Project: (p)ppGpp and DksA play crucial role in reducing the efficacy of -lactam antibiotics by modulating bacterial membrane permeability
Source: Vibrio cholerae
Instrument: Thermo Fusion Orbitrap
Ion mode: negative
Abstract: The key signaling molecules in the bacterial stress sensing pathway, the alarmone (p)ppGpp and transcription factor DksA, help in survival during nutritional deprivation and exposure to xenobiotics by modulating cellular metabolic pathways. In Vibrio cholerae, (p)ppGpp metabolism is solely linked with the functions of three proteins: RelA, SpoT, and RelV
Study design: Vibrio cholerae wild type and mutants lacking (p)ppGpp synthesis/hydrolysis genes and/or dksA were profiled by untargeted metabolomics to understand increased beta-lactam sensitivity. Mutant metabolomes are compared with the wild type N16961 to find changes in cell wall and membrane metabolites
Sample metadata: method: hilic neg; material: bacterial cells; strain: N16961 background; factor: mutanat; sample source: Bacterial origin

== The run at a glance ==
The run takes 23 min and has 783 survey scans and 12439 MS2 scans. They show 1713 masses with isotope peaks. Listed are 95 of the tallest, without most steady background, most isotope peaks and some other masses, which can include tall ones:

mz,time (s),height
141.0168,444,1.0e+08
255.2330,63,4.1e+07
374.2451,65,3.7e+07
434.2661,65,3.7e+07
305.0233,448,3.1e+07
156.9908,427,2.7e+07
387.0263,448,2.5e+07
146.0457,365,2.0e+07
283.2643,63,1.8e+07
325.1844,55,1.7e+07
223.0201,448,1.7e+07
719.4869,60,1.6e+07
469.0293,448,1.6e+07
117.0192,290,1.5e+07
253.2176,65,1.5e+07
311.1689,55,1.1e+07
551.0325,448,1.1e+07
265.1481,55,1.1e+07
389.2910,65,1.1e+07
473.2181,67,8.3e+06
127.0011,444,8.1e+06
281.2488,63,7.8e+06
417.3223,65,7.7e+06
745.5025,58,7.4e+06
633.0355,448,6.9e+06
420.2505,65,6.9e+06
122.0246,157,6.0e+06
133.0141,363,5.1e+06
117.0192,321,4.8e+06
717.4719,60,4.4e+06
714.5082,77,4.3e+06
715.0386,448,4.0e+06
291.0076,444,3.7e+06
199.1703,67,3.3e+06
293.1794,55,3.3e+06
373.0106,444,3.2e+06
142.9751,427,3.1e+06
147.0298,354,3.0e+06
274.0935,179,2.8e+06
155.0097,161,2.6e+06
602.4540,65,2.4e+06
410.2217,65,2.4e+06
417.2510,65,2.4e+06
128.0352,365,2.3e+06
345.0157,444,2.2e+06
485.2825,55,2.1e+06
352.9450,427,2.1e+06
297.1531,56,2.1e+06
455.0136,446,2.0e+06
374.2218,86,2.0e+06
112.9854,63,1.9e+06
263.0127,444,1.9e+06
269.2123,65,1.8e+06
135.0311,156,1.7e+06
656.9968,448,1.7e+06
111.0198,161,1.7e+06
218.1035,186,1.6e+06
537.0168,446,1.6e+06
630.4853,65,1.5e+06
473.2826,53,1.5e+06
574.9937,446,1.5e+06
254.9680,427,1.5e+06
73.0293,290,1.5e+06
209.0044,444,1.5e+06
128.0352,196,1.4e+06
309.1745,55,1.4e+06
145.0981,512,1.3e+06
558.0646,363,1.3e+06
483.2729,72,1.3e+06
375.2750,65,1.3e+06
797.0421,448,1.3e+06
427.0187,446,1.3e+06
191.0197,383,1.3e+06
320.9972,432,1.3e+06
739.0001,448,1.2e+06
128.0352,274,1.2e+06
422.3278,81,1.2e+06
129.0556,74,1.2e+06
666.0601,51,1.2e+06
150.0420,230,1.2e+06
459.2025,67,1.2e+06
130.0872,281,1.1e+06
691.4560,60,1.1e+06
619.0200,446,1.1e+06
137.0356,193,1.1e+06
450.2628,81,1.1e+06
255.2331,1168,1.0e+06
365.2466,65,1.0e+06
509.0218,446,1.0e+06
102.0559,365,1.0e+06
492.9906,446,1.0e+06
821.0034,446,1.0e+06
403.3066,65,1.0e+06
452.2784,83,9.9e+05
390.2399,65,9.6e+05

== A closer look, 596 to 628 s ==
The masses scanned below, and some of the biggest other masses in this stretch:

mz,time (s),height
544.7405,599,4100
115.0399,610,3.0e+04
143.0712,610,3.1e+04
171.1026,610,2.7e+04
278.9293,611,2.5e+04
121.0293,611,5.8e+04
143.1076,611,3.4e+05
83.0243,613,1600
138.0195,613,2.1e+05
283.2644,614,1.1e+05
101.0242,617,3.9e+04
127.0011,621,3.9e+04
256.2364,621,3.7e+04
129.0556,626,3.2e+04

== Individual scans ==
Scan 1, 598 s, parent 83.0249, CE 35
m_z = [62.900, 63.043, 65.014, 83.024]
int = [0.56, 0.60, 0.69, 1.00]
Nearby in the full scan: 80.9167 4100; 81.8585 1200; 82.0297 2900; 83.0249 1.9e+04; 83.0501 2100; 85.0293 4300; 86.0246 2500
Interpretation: Best ion formula, uncertain: C3H3N2O-. This scan alone may not settle the call.

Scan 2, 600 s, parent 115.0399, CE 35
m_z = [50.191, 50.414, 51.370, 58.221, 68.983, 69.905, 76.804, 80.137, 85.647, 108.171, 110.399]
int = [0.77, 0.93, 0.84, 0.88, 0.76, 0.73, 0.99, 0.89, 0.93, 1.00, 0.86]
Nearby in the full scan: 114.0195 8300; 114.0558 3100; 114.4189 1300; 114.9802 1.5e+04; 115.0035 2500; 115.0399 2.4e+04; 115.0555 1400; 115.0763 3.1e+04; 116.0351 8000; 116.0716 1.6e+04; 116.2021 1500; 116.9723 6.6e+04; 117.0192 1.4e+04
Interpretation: Best ion formula, uncertain: C5H7O3-. This scan alone may not settle the call. Much of the strong signal is not assigned to this ion. The spectrum may be mixed.

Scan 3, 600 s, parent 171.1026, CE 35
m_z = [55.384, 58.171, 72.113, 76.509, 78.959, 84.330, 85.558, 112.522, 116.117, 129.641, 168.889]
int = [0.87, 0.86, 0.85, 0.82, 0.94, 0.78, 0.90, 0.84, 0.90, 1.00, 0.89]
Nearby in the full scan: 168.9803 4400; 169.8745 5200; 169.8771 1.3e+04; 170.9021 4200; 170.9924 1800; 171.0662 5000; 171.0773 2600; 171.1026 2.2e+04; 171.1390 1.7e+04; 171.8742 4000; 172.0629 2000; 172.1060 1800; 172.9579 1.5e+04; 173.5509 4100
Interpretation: Best ion formula, uncertain: C9H15O3-. Much of the strong signal is not assigned to this ion. The spectrum may be mixed.

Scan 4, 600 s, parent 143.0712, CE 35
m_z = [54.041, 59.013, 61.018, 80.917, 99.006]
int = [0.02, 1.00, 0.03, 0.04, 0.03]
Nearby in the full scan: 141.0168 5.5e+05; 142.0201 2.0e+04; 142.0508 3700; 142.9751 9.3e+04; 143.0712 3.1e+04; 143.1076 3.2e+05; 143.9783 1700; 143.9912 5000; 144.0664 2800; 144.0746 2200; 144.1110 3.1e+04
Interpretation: C7H11O3-; most likely C7H12O3 as [M-H]-. No structure assigned. Confidence 0.70. The spectrum may be mixed.
Assigned peaks: 59.013 C2H3O2-

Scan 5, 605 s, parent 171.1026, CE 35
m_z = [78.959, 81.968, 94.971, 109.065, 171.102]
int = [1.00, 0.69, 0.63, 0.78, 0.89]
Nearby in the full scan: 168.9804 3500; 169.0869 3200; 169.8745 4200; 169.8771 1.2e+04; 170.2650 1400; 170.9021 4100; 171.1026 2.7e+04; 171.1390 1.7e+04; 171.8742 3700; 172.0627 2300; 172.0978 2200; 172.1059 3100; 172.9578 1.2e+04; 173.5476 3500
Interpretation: Best ion formula, uncertain: C9H15O3-. Much of the strong signal is not assigned to this ion.

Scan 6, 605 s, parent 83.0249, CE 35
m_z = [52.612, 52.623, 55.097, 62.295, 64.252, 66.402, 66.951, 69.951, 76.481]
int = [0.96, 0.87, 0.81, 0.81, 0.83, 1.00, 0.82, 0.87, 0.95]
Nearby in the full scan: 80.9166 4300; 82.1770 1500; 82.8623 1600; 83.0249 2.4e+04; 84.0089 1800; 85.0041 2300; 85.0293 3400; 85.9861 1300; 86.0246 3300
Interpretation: Best ion formula, uncertain: C3H3N2O-. This scan alone may not settle the call. Much of the strong signal is not assigned to this ion.

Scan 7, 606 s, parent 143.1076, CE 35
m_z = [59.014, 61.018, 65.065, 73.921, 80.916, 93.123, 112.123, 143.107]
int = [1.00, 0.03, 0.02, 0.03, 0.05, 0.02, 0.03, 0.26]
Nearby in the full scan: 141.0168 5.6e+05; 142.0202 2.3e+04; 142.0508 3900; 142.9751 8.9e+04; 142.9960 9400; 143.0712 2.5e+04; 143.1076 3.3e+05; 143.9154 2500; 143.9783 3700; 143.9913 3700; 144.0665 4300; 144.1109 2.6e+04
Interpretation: C8H15O2-; most likely C8H16O2 as [M-H]-. No structure assigned. This scan alone may not settle the call. Confidence 0.73.
Candidates for C8H16O2 [M-H]-, with the chance of each: Hexyl acetate, CCCCCCOC(C)=O, p=0.22; not listed, p=0.78
Assigned peaks: 143.107 precursor; 59.014 C2H3O2-

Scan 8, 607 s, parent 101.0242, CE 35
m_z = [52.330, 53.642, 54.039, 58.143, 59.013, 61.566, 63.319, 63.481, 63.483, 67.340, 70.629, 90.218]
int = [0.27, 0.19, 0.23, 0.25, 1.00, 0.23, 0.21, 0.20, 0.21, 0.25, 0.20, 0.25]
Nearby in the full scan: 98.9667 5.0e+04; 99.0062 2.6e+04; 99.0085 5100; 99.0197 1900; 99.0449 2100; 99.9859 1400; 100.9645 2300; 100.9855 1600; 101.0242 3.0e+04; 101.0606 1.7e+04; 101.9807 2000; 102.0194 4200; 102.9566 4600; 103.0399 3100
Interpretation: Composition C4H5O3-; not identified further. This scan alone may not settle the call. Much of the strong signal is not assigned to this ion.

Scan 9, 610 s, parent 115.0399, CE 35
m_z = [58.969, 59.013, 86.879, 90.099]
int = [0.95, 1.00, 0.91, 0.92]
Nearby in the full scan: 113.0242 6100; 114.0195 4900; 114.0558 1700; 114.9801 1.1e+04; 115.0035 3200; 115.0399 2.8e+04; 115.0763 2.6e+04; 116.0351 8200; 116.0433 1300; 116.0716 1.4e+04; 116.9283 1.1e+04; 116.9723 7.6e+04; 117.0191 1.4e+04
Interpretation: Composition C5H7O3-; not identified further. This scan alone may not settle the call. Much of the strong signal is not assigned to this ion. The spectrum may be mixed.

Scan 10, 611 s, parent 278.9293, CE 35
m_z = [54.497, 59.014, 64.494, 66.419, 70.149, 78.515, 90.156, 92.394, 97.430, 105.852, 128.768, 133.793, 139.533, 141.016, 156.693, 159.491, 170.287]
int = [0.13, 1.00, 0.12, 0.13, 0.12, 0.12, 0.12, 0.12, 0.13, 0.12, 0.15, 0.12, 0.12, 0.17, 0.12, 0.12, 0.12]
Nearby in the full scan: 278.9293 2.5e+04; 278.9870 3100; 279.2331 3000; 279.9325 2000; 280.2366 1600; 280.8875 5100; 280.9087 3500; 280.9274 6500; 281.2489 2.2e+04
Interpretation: Likely salt cluster ion: C4H6O8ClNaK-. This scan alone may not settle the call. Confidence 0.95.

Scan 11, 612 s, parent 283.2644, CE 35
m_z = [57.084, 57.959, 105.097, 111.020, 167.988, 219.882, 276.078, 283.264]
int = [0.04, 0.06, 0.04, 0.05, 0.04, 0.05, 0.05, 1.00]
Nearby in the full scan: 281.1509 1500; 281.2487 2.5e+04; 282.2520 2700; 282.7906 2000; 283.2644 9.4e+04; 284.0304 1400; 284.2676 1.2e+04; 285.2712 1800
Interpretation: Best ion formula, uncertain: C18H35O2-.

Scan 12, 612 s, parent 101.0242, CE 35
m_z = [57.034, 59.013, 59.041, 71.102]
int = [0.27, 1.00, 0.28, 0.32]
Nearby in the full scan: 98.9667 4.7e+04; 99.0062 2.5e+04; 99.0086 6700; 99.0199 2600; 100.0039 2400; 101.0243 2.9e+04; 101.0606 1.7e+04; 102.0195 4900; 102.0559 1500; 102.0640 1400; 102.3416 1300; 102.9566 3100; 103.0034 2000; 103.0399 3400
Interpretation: Best ion formula, uncertain: C4H5O3-. Confidence 0.66.
Assigned peaks: 59.013 C2H3O2-; 57.034 C3H5O-

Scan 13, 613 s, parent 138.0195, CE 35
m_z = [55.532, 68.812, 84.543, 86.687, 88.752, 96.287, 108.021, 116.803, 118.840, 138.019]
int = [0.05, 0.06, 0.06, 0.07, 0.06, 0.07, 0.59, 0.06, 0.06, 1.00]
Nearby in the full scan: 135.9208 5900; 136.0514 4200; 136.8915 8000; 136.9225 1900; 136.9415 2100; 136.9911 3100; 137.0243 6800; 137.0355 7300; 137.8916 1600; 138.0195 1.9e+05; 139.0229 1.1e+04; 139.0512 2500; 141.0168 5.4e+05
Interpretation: Composition C6H4NO3-; not identified further. This scan alone may not settle the call.

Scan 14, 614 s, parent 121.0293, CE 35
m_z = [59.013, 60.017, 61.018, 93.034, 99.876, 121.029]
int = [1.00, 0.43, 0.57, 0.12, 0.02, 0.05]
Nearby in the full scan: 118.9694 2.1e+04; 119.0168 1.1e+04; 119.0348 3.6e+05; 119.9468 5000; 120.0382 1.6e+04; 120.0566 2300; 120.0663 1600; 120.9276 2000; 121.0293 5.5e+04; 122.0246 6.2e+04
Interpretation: C7H5O2-; most likely C7H6O2 as [M-H]-. No structure assigned.

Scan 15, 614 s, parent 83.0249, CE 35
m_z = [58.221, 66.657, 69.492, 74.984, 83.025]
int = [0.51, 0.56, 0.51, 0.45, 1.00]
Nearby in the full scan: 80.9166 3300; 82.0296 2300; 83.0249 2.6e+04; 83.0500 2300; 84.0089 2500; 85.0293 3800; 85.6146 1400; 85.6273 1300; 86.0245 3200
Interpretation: Best ion formula, uncertain: C3H3N2O-. This scan alone may not settle the call. Much of the strong signal is not assigned to this ion.

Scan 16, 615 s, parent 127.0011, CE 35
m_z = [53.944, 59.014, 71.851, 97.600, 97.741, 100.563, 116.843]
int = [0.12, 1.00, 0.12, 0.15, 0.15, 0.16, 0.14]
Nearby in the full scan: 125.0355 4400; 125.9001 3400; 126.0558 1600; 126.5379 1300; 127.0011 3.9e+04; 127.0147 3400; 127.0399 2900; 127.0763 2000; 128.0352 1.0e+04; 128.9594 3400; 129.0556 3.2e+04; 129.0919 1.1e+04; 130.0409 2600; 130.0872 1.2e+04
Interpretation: [M+Na-2H]- of C3H6O4; best candidate, uncertain: Glyceric acid, O=C(O)C(O)CO. This ion alone may not settle the call. Confidence 0.67.
Assigned peaks: 59.014 C2H3O2-

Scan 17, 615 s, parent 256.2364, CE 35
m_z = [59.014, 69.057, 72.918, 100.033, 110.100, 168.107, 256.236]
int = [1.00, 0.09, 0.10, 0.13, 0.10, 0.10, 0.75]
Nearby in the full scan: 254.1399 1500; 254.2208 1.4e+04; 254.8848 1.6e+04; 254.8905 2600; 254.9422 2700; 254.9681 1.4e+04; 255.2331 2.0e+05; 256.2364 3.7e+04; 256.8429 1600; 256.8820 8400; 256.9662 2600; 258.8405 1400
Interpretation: C16H31O2-; most likely C16H32O2 as [M-H]-. No structure assigned. What was isolated is the M+1 isotope of that ion. Confidence 0.74.

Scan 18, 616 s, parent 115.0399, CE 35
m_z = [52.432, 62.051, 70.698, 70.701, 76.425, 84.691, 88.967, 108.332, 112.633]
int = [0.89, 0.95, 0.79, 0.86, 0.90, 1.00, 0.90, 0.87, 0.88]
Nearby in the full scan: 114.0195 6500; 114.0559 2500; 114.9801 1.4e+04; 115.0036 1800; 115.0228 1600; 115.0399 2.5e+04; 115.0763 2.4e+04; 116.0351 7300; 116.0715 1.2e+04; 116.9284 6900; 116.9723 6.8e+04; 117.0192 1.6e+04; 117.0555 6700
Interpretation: Best ion formula, uncertain: C5H7O3-. This scan alone may not settle the call. Much of the strong signal is not assigned to this ion. The spectrum may be mixed.

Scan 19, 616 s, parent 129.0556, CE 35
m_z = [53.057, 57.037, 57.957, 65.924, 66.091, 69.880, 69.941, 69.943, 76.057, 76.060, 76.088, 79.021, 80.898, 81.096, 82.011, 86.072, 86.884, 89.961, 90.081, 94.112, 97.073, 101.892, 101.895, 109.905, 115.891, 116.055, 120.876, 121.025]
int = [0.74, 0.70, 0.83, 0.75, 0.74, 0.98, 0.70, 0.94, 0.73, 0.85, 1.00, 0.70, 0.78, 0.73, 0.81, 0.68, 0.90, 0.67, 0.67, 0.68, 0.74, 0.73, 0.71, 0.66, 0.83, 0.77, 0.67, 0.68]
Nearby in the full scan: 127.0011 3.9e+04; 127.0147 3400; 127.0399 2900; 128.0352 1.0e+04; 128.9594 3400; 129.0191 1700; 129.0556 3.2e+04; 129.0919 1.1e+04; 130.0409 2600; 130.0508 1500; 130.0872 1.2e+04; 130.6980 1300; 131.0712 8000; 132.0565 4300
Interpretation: Best ion formula, uncertain: C6H9O3-. This scan alone may not settle the call. Much of the strong signal is not assigned to this ion.

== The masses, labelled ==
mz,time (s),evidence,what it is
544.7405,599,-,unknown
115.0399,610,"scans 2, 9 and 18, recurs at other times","tentatively C5H7O3- (the spectrum may be mixed) (perhaps background, or a peak's tail)"
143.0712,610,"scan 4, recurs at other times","probably C7H12O3 [M-H]- (the spectrum may be mixed) (perhaps background, or a peak's tail)"
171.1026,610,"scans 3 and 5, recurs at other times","tentatively C9H15O3- (the spectrum may be mixed) (perhaps background, or a peak's tail)"
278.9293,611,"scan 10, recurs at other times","probably a salt cluster ion (perhaps background, or a peak's tail)"
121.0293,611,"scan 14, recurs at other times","probably C7H6O2 [M-H]- (perhaps background, or a peak's tail)"
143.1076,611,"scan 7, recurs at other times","probably C8H16O2 [M-H]- (perhaps background, or a peak's tail)"
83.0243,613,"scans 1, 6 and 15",tentatively C3H3N2O-
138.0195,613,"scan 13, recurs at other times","probably C6H4NO3- (perhaps background, or a peak's tail)"
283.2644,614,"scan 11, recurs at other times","tentatively C18H35O2- (perhaps background, or a peak's tail)"
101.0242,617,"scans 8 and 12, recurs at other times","probably C4H5O3- (the spectrum may be mixed) (perhaps background, or a peak's tail)"
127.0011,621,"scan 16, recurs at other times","tentatively Glyceric acid, C3H6O4 [M+Na-2H]- (perhaps background, or a peak's tail)"
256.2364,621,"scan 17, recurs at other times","perhaps an isotope peak of C16H31O2- (perhaps background, or a peak's tail)"
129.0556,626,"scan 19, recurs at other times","tentatively C6H9O3- (the spectrum may be mixed) (perhaps background, or a peak's tail)"